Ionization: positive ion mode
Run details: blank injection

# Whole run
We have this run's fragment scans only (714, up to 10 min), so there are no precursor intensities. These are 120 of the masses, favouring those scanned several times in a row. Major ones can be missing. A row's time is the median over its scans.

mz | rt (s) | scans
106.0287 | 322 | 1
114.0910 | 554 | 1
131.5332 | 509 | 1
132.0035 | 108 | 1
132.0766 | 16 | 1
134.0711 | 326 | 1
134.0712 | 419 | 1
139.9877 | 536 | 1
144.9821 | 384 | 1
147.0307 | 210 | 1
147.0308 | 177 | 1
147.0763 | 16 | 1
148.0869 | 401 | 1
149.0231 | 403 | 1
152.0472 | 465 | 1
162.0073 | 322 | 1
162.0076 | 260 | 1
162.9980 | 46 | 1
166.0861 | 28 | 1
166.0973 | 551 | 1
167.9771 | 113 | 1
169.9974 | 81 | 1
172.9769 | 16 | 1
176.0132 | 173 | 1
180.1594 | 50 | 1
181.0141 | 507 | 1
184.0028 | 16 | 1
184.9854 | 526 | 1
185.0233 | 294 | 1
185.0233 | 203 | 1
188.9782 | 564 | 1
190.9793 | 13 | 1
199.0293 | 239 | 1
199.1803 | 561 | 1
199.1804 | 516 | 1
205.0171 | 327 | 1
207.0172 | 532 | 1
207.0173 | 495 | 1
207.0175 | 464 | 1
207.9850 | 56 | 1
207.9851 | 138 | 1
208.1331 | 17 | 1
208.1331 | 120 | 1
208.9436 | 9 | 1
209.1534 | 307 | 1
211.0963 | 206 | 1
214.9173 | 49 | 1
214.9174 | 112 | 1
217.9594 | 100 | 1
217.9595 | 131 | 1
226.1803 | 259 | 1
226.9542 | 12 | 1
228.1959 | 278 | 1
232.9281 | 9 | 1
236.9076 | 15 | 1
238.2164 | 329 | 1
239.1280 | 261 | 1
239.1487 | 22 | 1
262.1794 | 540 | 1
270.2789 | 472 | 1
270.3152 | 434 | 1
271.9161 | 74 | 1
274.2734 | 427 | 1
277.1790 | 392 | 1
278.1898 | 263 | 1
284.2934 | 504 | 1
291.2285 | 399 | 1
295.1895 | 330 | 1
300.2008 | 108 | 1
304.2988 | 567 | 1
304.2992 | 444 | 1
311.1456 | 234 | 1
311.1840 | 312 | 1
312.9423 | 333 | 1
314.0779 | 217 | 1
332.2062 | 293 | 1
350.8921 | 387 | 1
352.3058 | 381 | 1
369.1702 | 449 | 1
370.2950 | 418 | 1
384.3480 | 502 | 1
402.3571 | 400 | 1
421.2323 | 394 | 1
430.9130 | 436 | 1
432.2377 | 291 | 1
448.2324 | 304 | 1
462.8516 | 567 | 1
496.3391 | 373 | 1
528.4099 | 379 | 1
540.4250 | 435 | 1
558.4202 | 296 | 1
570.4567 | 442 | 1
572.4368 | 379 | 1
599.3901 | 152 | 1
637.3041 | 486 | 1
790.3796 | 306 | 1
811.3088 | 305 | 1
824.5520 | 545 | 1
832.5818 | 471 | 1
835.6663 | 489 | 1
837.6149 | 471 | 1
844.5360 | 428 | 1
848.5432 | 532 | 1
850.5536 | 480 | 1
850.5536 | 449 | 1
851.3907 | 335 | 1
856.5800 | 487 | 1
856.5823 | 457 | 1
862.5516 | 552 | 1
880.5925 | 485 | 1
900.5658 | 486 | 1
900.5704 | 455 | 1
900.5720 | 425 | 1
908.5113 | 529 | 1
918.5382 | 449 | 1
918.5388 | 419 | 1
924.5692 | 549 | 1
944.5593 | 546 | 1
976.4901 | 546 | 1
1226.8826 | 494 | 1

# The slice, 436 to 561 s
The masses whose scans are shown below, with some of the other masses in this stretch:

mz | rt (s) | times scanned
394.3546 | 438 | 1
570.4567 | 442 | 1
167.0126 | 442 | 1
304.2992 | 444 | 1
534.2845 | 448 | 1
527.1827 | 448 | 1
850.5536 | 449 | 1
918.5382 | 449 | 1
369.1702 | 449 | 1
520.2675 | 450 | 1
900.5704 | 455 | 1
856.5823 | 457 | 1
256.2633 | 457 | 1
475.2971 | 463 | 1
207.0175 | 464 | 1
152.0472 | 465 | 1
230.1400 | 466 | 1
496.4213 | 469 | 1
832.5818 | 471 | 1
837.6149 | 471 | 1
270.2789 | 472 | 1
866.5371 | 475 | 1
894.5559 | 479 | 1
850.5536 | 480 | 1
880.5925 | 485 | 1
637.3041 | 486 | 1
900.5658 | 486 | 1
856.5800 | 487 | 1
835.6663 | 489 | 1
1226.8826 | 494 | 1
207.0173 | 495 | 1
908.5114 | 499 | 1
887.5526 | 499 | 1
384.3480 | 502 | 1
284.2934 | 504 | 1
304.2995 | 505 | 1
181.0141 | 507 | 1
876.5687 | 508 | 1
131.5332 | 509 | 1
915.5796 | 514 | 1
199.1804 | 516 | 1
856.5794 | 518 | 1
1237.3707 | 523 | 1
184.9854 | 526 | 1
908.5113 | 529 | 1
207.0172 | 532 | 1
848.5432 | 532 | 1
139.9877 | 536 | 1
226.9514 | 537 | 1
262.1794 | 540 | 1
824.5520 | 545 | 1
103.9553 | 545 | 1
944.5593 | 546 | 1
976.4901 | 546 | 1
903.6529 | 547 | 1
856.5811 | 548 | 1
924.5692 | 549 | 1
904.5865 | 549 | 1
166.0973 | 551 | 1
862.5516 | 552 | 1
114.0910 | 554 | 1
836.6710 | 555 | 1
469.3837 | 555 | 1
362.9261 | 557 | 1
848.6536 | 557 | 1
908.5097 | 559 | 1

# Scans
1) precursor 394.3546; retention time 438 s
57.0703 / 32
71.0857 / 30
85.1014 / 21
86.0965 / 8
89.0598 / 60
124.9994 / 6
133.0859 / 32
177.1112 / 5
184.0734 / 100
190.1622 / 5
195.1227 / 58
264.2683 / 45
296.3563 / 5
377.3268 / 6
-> Unknown.

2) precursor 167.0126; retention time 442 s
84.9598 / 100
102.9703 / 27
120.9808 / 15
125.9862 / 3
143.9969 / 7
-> Likely inorganic or metal-containing ion. Estimated probability 0.80.

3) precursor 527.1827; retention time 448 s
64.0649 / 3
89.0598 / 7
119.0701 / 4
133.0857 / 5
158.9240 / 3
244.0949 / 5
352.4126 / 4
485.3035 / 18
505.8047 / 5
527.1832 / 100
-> Tentative composition C30H32KO6+. This ion alone may not settle the call.

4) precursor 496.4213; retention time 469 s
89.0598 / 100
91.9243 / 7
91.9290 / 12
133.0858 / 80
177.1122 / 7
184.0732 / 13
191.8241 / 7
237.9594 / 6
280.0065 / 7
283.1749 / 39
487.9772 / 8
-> C26H58NO7+; most likely C26H54O7 as [M+NH4]+. No structure assigned. Estimated probability 0.89.
Peak formulas, by exact mass: 283.1749 = C12H27O7+

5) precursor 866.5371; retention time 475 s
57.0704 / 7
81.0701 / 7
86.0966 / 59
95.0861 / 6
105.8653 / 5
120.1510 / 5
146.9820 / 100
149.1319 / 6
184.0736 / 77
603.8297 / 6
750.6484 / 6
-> No annotation.

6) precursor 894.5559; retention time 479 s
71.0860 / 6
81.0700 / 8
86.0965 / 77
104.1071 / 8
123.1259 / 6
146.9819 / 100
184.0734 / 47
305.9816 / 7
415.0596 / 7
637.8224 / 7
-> Unassigned.

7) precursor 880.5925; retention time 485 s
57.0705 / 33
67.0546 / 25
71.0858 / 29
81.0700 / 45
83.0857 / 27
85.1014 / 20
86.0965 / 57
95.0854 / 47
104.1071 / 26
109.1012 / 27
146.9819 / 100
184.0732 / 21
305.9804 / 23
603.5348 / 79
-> No annotation.

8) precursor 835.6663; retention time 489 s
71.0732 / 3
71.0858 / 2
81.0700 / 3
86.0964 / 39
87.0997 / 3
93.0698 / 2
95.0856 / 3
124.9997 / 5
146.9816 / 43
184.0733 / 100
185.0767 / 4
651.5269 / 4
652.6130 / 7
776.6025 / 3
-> Tentative composition C47H93N2NaO6P+. Estimated probability 0.60.
Peak formulas, by exact mass: 146.9816 = C2H5NaO4P+ | 86.0964 = C5H12N+

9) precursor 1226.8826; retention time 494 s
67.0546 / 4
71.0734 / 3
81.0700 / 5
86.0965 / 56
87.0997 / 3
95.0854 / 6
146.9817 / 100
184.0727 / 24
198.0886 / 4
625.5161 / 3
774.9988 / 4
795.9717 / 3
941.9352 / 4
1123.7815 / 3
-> Not annotated.

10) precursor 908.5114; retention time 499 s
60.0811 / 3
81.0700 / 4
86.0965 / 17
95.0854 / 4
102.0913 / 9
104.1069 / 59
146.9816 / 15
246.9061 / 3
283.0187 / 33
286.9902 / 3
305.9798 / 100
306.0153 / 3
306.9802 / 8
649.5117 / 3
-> No annotation.

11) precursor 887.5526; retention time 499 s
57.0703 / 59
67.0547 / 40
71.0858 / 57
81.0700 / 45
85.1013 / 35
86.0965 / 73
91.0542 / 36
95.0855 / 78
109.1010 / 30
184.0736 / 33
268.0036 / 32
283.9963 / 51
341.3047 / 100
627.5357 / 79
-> Not annotated.

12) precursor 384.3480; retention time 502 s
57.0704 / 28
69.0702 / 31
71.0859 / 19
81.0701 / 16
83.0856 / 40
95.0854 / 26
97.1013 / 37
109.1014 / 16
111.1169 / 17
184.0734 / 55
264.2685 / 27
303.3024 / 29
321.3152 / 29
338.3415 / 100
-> Not annotated.

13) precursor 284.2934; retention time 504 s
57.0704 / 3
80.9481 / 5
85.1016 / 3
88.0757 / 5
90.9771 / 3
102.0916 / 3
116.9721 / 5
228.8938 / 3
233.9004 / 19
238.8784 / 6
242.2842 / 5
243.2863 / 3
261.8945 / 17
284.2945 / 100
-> Losses from the precursor: C2H2O to 242.2842.

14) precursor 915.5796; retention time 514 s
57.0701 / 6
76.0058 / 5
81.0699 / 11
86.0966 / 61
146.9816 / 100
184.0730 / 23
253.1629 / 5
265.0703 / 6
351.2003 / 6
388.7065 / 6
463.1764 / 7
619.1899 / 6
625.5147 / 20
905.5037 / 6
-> Unknown.

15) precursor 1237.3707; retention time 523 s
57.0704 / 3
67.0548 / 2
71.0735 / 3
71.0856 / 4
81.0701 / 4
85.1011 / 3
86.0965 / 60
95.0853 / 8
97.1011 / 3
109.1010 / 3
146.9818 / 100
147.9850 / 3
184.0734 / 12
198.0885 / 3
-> Not annotated.

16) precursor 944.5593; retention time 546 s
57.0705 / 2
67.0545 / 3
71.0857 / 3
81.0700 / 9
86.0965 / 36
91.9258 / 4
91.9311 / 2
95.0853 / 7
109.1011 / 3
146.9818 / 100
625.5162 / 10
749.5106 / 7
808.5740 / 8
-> Not annotated.

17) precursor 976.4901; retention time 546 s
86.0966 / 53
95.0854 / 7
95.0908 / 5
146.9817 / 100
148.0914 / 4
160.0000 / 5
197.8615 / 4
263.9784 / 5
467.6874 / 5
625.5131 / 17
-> Unassigned.

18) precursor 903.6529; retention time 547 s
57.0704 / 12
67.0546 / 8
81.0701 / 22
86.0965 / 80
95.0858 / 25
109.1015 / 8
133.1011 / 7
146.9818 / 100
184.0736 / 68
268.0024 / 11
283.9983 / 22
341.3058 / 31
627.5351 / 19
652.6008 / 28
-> Unassigned.

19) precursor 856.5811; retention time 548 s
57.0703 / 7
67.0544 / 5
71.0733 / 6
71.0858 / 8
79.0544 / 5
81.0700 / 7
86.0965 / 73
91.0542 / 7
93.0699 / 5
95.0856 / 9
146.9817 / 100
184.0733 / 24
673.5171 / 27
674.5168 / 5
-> Probably PC 40:6, C48H84NO8P, as [M+Na]+. Estimated probability 0.82.
Peak formulas, by exact mass: 146.9817 = C2H5NaO4P+ | 95.0856 = C7H11+ | 93.0699 = C7H9+ | 91.0542 = C7H7+ | 86.0965 = C5H12N+ | 81.0700 = C6H9+ | 79.0544 = C6H7+ | 71.0858 = C5H11+ | 67.0544 = C5H7+ | 57.0703 = C4H9+

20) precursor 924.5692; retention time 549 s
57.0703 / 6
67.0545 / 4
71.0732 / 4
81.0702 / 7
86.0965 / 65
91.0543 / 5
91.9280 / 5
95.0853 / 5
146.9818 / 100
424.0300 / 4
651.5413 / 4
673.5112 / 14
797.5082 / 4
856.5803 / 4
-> No annotation.

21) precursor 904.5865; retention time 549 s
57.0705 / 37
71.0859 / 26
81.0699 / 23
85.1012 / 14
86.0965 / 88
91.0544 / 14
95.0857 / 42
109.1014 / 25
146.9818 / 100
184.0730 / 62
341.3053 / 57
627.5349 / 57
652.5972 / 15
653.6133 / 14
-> No annotation.

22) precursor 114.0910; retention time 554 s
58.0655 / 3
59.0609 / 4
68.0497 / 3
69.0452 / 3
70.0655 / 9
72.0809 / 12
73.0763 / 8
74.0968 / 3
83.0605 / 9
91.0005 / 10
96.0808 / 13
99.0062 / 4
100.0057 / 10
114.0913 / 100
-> C6H12NO+; most likely C6H11NO as [M+H]+. No structure assigned.

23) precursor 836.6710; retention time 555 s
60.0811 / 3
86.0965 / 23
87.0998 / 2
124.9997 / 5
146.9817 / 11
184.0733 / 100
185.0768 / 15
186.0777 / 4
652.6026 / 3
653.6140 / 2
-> Ion formula C47H93N2NaO6P+; adduct and structure open. Estimated probability 0.90. Likely class: Sphingolipids. The selected precursor is its M+1 isotope peak.

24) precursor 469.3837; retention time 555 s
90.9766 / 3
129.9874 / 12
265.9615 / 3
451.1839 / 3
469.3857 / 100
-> Tentative composition C26H54NaO5+. This ion alone may not settle the call.

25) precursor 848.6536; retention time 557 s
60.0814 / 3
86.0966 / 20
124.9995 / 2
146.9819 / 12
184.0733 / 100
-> C50H91NO7P+; most likely C50H90NO7P as [M+H]+. No structure assigned. Estimated probability 0.86.
Peak formulas, by exact mass: 184.0733 = C5H15NO4P+ | 86.0966 = C5H12N+

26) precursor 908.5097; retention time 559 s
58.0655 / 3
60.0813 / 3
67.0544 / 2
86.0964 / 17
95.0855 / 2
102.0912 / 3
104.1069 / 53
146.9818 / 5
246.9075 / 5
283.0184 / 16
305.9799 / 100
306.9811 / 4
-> No annotation.

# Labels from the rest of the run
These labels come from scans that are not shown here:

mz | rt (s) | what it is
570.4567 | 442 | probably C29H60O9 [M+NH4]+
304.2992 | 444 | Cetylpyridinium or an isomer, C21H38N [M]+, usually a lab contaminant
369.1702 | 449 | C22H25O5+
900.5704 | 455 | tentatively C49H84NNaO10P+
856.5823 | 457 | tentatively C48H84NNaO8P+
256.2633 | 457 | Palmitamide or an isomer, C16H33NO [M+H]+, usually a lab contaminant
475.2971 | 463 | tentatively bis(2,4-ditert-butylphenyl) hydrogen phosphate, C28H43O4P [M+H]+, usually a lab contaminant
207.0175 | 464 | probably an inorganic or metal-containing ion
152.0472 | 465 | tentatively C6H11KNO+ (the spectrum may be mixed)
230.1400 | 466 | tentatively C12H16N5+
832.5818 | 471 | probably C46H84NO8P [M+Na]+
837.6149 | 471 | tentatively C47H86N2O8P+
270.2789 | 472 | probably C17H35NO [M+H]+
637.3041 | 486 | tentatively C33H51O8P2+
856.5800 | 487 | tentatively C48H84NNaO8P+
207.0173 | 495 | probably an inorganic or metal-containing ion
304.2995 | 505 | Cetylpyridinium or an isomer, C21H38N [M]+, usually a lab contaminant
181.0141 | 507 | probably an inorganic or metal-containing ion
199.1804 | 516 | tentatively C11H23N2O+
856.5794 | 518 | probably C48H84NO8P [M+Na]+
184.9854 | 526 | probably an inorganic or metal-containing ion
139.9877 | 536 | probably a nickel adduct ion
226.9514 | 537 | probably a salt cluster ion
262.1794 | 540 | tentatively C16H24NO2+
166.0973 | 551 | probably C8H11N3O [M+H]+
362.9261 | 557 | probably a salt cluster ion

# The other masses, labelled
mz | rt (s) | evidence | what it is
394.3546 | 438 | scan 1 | unknown
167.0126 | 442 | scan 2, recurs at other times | probably an inorganic or metal-containing ion (perhaps background, or a peak's tail)
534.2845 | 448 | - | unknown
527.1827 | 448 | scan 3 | tentatively C30H32KO6+
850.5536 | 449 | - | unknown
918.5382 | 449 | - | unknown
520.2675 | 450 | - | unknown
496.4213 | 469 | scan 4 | probably C26H54O7 [M+NH4]+
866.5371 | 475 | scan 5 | unknown
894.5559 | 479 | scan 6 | unknown
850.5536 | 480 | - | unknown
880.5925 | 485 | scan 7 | unknown
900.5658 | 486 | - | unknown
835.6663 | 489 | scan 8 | tentatively C47H93N2NaO6P+
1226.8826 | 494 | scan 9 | unknown
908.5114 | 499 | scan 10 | unknown
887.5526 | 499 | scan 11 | unknown
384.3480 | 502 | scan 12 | unknown
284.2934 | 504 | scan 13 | unknown
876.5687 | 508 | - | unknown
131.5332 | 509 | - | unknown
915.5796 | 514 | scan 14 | unknown
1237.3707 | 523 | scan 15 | unknown
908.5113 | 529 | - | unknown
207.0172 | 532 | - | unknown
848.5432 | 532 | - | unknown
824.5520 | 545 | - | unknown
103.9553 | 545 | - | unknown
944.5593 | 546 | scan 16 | unknown
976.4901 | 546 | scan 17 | unknown
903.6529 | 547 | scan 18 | unknown
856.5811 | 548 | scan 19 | likely PC 40:6, C48H84NO8P [M+Na]+
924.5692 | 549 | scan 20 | unknown
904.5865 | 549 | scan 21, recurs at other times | unknown (perhaps background, or a peak's tail)
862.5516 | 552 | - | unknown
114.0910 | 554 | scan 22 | probably C6H11NO [M+H]+
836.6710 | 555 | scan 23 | perhaps an isotope peak of C47H93N2NaO6P+
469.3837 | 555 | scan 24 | tentatively C26H54NaO5+
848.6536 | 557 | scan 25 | probably C50H90NO7P [M+H]+
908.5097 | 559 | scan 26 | unknown